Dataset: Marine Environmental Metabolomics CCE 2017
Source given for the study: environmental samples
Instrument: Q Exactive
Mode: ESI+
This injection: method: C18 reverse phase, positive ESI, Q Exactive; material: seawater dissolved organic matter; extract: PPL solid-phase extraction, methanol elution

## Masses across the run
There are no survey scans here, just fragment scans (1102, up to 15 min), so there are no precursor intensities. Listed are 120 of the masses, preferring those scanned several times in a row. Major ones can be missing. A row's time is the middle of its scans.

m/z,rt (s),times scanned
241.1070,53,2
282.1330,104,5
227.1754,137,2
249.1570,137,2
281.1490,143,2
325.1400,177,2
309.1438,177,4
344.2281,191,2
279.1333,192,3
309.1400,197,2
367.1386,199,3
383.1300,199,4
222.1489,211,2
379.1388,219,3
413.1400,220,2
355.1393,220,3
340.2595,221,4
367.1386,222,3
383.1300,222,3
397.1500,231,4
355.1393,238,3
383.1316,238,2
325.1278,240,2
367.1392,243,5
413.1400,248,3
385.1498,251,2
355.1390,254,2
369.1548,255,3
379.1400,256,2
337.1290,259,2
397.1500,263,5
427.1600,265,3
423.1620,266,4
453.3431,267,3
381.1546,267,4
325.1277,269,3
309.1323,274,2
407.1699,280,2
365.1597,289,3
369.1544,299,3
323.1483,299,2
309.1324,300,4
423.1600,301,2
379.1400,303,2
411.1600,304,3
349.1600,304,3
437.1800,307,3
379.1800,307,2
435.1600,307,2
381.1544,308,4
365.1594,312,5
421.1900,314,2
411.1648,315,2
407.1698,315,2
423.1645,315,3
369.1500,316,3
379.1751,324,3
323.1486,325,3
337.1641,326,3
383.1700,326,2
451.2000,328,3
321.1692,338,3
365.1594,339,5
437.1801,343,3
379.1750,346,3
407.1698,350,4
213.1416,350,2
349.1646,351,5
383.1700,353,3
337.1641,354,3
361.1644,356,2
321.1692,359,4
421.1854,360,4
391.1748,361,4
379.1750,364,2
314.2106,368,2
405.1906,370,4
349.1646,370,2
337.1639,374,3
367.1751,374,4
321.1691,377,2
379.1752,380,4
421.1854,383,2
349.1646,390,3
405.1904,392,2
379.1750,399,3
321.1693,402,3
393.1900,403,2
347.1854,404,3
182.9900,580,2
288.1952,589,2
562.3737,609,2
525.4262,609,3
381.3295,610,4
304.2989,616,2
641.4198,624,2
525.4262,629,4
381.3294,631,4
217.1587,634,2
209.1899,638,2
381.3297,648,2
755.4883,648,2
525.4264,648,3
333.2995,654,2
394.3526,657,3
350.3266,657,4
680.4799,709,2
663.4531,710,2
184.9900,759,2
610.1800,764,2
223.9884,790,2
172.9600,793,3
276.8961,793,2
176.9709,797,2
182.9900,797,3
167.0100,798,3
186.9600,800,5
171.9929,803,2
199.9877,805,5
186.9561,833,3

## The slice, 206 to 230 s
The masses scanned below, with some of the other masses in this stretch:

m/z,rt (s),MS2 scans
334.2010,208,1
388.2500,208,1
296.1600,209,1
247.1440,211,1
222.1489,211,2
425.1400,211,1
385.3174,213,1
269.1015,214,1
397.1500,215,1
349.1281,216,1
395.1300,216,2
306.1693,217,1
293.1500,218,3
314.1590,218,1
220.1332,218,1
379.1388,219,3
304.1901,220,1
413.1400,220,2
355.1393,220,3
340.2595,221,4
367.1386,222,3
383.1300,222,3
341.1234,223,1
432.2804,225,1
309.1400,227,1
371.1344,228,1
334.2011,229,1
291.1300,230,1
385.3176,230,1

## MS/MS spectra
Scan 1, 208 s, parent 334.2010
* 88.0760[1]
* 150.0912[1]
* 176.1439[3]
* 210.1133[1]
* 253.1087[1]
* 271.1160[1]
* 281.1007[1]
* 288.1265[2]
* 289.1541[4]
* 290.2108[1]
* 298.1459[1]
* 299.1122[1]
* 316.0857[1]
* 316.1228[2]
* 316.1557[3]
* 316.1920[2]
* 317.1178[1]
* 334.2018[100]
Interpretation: Ion formula probably C19H28NO4+. A better scan would help confirm this.

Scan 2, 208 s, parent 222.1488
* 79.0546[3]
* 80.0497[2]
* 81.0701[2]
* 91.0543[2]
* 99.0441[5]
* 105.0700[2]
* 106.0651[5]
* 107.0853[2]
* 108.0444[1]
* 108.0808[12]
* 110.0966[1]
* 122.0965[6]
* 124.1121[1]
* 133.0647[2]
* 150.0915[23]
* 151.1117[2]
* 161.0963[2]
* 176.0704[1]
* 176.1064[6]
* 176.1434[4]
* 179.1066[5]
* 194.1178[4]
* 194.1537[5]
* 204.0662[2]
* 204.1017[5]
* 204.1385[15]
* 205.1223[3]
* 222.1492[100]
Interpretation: The ion is C13H20NO2+.
Peak assignments:
m/z 222.1492 precursor
m/z 205.1223 C13H17O2+
m/z 204.1385 C13H18NO+
m/z 194.1537 C12H20NO+
m/z 194.1178 C11H16NO2+
m/z 179.1066 C11H15O2+
m/z 176.1434 C12H18N+
m/z 176.1064 C11H14NO+
m/z 161.0963 C11H13O+
m/z 151.1117 C10H15O+
m/z 150.0915 C9H12NO+
m/z 133.0647 C9H9O+
m/z 124.1121 C8H14N+
m/z 122.0965 C8H12N+
m/z 110.0966 C7H12N+
m/z 108.0808 C7H10N+
m/z 108.0444 C6H6NO+
m/z 107.0853 C8H11+
m/z 106.0651 C7H8N+
m/z 105.0700 C8H9+
m/z 99.0441 C5H7O2+
m/z 91.0543 C7H7+
m/z 81.0701 C6H9+
m/z 80.0497 C5H6N+
m/z 79.0546 C6H7+

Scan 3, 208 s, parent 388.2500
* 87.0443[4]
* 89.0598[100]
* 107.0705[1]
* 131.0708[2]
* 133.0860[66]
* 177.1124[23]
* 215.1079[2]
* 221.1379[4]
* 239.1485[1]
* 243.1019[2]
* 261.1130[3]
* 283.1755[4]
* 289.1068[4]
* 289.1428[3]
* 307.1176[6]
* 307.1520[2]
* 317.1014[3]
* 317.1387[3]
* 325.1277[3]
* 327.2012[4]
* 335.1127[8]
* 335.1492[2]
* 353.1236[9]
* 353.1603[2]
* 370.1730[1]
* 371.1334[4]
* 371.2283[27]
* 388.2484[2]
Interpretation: Small ions: 133.0860 C6H13O3+, 89.0598 C4H9O2+. Ranked ion formulas (unconfirmed): C20H38NO4S+, score 0.11.

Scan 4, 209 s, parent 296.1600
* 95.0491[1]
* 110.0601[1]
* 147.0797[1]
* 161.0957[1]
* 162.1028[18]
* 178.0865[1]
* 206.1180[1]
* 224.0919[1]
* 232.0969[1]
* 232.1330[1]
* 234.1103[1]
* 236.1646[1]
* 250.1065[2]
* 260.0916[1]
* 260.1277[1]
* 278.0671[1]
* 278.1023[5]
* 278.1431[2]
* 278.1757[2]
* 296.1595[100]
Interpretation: Ion formula probably C14H22N3O4+. Another ion of the same compound would help confirm this.
Peak assignments:
m/z 296.1595 precursor
m/z 232.0969 C13H14NO3+
m/z 206.1180 C12H16NO2+
m/z 162.1028 C9H12N3+

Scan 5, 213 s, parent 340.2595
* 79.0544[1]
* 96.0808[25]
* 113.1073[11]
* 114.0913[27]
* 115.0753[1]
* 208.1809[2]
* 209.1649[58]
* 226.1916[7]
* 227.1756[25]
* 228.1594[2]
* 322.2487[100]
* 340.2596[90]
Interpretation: The ion is C18H34N3O3+. Class: Lactams.
Peak assignments:
m/z 340.2596 precursor
m/z 322.2487 C18H32N3O2+
m/z 227.1756 C12H23N2O2+
m/z 226.1916 C12H24N3O+
m/z 209.1649 C12H21N2O+
m/z 114.0913 C6H12NO+
m/z 113.1073 C6H13N2+
m/z 96.0808 C6H10N+

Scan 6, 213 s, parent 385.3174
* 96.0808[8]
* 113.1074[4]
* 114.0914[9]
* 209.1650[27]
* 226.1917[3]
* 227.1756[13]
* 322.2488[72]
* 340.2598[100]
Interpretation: Precursor loses C2H7N to 340.2598. Ranked ion formulas (unconfirmed): C20H41N4O3+, score 0.66. If right, neutral C20H40N4O3, [M+H]+. Under C20H41N4O3+: fragment formulas: 340.2598 C18H34N3O3+, 322.2488 C18H32N3O2+, 227.1756 C12H23N2O2+, 209.1650 C12H21N2O+, 114.0914 C6H12NO+, 96.0808 C6H10N+.

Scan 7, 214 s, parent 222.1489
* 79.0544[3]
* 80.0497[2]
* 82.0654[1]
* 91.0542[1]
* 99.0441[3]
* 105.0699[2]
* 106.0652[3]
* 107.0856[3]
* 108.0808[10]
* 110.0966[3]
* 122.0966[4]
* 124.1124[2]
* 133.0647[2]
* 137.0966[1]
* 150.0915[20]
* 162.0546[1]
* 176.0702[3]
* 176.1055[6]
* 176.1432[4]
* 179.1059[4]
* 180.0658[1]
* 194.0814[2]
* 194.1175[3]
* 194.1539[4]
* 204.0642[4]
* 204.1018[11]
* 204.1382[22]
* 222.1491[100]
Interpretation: The ion is C13H20NO2+.
Peak assignments:
m/z 222.1491 precursor
m/z 204.1382 C13H18NO+
m/z 194.1539 C12H20NO+
m/z 194.1175 C11H16NO2+
m/z 179.1059 C11H15O2+
m/z 176.1432 C12H18N+
m/z 150.0915 C9H12NO+
m/z 137.0966 C9H13O+
m/z 133.0647 C9H9O+
m/z 124.1124 C8H14N+
m/z 122.0966 C8H12N+
m/z 110.0966 C7H12N+
m/z 108.0808 C7H10N+
m/z 107.0856 C8H11+
m/z 106.0652 C7H8N+
m/z 105.0699 C8H9+
m/z 99.0441 C5H7O2+
m/z 91.0542 C7H7+
m/z 82.0654 C5H8N+
m/z 80.0497 C5H6N+
m/z 79.0544 C6H7+

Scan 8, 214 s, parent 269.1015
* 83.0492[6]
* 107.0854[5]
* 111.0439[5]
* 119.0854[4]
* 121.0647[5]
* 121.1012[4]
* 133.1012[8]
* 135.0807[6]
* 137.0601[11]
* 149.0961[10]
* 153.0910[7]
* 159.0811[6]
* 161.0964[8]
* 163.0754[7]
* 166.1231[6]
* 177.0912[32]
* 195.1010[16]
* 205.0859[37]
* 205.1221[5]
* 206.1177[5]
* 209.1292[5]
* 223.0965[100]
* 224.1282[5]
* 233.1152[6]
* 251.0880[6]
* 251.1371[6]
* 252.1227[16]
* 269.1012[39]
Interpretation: Ion C13H17O6+, likely [M+H]+ of C13H16O6; structure open.
Peak assignments:
m/z 269.1012 precursor
m/z 223.0965 C12H15O4+
m/z 205.0859 C12H13O3+
m/z 195.1010 C11H15O3+
m/z 177.0912 C11H13O2+
m/z 163.0754 C10H11O2+
m/z 161.0964 C11H13O+
m/z 159.0811 C11H11O+
m/z 153.0910 C9H13O2+
m/z 149.0961 C10H13O+
m/z 137.0601 C8H9O2+
m/z 135.0807 C9H11O+
m/z 133.1012 C10H13+
m/z 121.1012 C9H13+
m/z 121.0647 C8H9O+
m/z 119.0854 C9H11+
m/z 111.0439 C6H7O2+
m/z 107.0854 C8H11+
m/z 83.0492 C5H7O+

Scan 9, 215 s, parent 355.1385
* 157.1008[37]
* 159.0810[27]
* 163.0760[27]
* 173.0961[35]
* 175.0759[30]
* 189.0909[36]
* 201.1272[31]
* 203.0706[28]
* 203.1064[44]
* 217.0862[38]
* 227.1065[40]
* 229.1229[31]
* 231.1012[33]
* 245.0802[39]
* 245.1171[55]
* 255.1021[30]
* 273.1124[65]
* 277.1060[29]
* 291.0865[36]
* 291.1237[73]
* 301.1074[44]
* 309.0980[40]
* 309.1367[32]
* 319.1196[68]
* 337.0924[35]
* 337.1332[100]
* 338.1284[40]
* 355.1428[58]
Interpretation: Precursor loses C2H6O to 309.0980, 3 H2O to 301.1074, CH2O2 + H2O to 291.1237, C6H12O6 to 175.0759. Small ions: 157.1008 C12H13+.

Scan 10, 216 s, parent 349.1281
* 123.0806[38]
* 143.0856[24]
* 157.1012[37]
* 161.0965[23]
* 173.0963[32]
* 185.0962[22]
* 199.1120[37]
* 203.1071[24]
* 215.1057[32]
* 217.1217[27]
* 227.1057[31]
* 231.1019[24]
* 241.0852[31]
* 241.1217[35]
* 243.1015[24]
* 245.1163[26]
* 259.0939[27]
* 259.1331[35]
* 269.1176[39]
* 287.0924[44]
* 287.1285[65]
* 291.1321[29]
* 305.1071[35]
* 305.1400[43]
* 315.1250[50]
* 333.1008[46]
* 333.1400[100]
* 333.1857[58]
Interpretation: Ion C18H21O7+, likely [M+H]+ of C18H20O7; structure open.
Peak assignments:
m/z 287.1285 C17H19O4+
m/z 287.0924 C16H15O5+
m/z 269.1176 C17H17O3+
m/z 259.1331 C16H19O3+
m/z 243.1015 C15H15O3+
m/z 241.1217 C16H17O2+
m/z 241.0852 C15H13O3+
m/z 231.1019 C14H15O3+
m/z 217.1217 C14H17O2+
m/z 203.1071 C13H15O2+
m/z 199.1120 C14H15O+
m/z 185.0962 C13H13O+
m/z 173.0963 C12H13O+
m/z 161.0965 C11H13O+
m/z 157.1012 C12H13+
m/z 143.0856 C11H11+
m/z 123.0806 C8H11O+

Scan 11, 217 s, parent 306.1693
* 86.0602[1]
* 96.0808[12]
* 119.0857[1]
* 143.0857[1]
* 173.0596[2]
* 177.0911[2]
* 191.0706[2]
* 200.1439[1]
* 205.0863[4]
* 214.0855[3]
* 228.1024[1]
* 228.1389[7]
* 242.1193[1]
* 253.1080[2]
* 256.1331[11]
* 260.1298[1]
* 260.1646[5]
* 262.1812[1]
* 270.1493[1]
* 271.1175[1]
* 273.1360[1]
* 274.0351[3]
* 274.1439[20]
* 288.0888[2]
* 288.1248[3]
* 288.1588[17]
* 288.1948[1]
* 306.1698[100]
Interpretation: Ion C17H24NO4+, likely [M+H]+ of C17H23NO4; structure open.
Peak assignments:
m/z 306.1698 precursor
m/z 288.1588 C17H22NO3+
m/z 274.1439 C16H20NO3+
m/z 270.1493 C17H20NO2+
m/z 262.1812 C16H24NO2+
m/z 260.1646 C16H22NO2+
m/z 256.1331 C16H18NO2+
m/z 228.1389 C15H18NO+
m/z 228.1024 C14H14NO2+
m/z 205.0863 C12H13O3+
m/z 200.1439 C14H18N+
m/z 191.0706 C11H11O3+
m/z 177.0911 C11H13O2+
m/z 173.0596 C11H9O2+
m/z 143.0857 C11H11+
m/z 119.0857 C9H11+
m/z 96.0808 C6H10N+
m/z 86.0602 C4H8NO+

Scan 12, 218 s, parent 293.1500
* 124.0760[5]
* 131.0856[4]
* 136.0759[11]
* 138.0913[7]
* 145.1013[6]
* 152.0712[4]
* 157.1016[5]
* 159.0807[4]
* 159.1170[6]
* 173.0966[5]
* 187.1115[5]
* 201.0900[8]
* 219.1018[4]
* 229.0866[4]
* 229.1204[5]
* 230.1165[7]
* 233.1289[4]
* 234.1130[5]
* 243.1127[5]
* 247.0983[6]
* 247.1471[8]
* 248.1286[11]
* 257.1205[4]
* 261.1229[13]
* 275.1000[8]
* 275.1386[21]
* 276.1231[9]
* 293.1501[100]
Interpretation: The ion is C15H21N2O4+.
Peak assignments:
m/z 293.1501 precursor
m/z 276.1231 C15H18NO4+
m/z 275.1386 C15H19N2O3+
m/z 261.1229 C14H17N2O3+
m/z 248.1286 C14H18NO3+
m/z 243.1127 C14H15N2O2+
m/z 234.1130 C13H16NO3+
m/z 233.1289 C13H17N2O2+
m/z 229.0866 C14H13O3+
m/z 219.1018 C13H15O3+
m/z 187.1115 C13H15O+
m/z 173.0966 C12H13O+
m/z 159.1170 C12H15+
m/z 159.0807 C11H11O+
m/z 157.1016 C12H13+
m/z 152.0712 C8H10NO2+
m/z 145.1013 C11H13+
m/z 138.0913 C8H12NO+
m/z 136.0759 C8H10NO+
m/z 131.0856 C10H11+
m/z 124.0760 C7H10NO+
Ranked candidates for C15H20N2O4 [M+H]+:
0.05 Epiderstatin, CC1CC(C)C(O)=NC1=CC(=O)CC1CC(=O)N=C(O)C1
0.05 Bripiodionen, CC(C)C1OC(=C2C(=O)C(CC(N)=O)N=C2O)C=CC1C
0.90 something else

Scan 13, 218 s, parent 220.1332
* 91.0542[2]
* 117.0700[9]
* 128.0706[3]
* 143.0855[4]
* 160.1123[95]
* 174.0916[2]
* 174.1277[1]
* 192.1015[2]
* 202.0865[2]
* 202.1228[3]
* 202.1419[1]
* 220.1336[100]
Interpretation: The ion is C13H18NO2+.
Peak assignments:
m/z 220.1336 precursor
m/z 160.1123 C11H14N+
m/z 117.0700 C9H9+
Ranked candidates for C13H17NO2 [M+H]+:
0.30 methyl (2S,5R)-5-benzylpyrrolidine-2-carboxylate, COC(=O)C1CCC(Cc2ccccc2)N1
0.03 methyl 6-phenylpiperidine-2-carboxylate, COC(=O)C1CCCC(c2ccccc2)N1
0.67 something else

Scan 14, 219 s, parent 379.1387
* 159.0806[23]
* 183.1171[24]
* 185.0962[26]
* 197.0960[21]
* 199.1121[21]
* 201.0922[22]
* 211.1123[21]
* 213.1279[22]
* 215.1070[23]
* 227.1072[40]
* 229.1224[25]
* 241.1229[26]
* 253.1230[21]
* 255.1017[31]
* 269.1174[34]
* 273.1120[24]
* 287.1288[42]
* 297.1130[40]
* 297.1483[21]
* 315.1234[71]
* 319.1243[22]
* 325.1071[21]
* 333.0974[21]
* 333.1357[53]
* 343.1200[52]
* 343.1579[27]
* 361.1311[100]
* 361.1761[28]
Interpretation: Precursor loses C2H6O to 333.0974, 3 H2O to 325.1071, CH2O2 + H2O to 315.1234.

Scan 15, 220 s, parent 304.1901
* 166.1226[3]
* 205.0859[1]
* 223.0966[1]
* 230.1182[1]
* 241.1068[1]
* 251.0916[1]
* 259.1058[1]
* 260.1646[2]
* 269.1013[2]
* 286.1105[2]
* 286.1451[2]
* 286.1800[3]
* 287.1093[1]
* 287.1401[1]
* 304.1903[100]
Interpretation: Precursor loses H2O to 286.1800. Ranked ion formulas (unconfirmed): C18H26NO3+, score 0.89. If right, neutral C18H25NO3, [M+H]+. Under C18H26NO3+: fragments: 286.1800 C18H24NO2+, 260.1646 C16H22NO2+, 230.1182 C14H16NO2+, 205.0859 C12H13O3+, 166.1226 C10H16NO+.

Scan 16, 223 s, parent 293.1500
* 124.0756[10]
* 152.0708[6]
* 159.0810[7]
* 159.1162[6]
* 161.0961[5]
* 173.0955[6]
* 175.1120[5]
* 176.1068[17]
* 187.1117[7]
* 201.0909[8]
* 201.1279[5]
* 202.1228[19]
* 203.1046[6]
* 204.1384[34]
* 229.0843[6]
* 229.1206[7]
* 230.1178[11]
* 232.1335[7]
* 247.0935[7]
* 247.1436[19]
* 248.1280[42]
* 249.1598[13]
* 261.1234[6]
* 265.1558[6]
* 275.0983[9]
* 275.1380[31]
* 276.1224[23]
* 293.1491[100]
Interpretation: The ion is C15H21N2O4+.
Peak assignments:
m/z 293.1491 precursor
m/z 276.1224 C15H18NO4+
m/z 265.1558 C14H21N2O3+
m/z 261.1234 C14H17N2O3+
m/z 249.1598 C14H21N2O2+
m/z 248.1280 C14H18NO3+
m/z 247.1436 C14H19N2O2+
m/z 232.1335 C14H18NO2+
m/z 230.1178 C14H16NO2+
m/z 204.1384 C13H18NO+
m/z 202.1228 C13H16NO+
m/z 201.1279 C14H17O+
m/z 201.0909 C13H13O2+
m/z 187.1117 C13H15O+
m/z 176.1068 C11H14NO+
m/z 175.1120 C12H15O+
m/z 173.0955 C12H13O+
m/z 161.0961 C11H13O+
m/z 159.1162 C12H15+
m/z 159.0810 C11H11O+
m/z 152.0708 C8H10NO2+
m/z 124.0756 C7H10NO+
Ranked candidates for C15H20N2O4 [M+H]+:
0.16 Bripiodionen, CC(C)C1OC(=C2C(=O)C(CC(N)=O)N=C2O)C=CC1C
0.13 Epiderstatin, CC1CC(C)C(O)=NC1=CC(=O)CC1CC(=O)N=C(O)C1
0.04 CC1CC(C)C(O)=C(C(=N)CC2CC(=O)NC(=O)C2)C1=O
0.67 something else

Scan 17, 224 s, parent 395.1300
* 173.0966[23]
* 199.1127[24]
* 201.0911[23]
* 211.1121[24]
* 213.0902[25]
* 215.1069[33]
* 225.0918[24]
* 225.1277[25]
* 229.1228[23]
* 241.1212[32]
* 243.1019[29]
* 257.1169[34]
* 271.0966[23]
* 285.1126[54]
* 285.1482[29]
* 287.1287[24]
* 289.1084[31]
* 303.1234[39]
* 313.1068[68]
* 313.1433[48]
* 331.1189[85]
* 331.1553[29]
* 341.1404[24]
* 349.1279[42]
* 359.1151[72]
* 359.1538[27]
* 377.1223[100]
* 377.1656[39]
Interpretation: Precursor loses HCl to 359.1538.

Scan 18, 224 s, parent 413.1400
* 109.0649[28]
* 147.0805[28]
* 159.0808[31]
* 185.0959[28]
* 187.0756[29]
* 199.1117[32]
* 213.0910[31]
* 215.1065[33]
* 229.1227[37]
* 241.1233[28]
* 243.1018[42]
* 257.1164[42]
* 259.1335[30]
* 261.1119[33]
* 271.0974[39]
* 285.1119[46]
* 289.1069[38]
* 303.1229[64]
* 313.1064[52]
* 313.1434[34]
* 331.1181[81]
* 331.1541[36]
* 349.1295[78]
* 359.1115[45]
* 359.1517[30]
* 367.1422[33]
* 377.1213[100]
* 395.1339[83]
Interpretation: Probably not a sample metabolite as such: calcium adduct ion, CaC14H31NO8S+. A better scan would help confirm this.

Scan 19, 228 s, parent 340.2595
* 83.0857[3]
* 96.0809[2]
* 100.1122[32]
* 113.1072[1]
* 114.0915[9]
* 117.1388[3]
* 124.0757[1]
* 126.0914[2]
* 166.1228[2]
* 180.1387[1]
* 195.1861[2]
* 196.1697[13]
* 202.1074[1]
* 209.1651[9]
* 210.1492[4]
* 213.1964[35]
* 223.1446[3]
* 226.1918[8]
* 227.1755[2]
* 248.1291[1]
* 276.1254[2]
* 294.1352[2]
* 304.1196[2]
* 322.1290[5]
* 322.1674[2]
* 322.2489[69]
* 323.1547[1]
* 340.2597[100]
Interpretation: The ion is C18H34N3O3+. Class: Lactams.
Peak assignments:
m/z 340.2597 precursor
m/z 322.2489 C18H32N3O2+
m/z 226.1918 C12H24N3O+
m/z 223.1446 C12H19N2O2+
m/z 213.1964 C12H25N2O+
m/z 210.1492 C12H20NO2+
m/z 209.1651 C12H21N2O+
m/z 196.1697 C12H22NO+
m/z 114.0915 C6H12NO+
m/z 100.1122 C6H14N+

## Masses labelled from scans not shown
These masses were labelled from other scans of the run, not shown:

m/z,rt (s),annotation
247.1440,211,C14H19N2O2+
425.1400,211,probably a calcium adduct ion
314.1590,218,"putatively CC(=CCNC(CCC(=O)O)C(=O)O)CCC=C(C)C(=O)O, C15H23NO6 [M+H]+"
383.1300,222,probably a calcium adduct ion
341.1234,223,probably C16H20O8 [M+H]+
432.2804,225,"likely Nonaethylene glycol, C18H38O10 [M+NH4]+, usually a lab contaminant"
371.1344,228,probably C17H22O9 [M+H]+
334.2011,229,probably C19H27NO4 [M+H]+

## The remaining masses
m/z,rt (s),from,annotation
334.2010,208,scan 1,tentatively C19H28NO4+
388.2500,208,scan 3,unknown
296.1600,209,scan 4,tentatively C14H22N3O4+
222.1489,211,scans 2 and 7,C13H20NO2+
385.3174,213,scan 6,unknown
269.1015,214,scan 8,probably C13H16O6 [M+H]+
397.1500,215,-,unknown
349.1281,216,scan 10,probably C18H20O7 [M+H]+
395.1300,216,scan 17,unknown
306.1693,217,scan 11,probably C17H23NO4 [M+H]+
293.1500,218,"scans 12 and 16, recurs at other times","C15H21N2O4+ (perhaps background, or a peak's tail)"
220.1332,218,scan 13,C13H18NO2+
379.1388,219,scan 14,unknown
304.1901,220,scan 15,unknown
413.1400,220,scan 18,probably a calcium adduct ion
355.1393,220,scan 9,unknown
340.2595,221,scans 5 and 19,C18H34N3O3+
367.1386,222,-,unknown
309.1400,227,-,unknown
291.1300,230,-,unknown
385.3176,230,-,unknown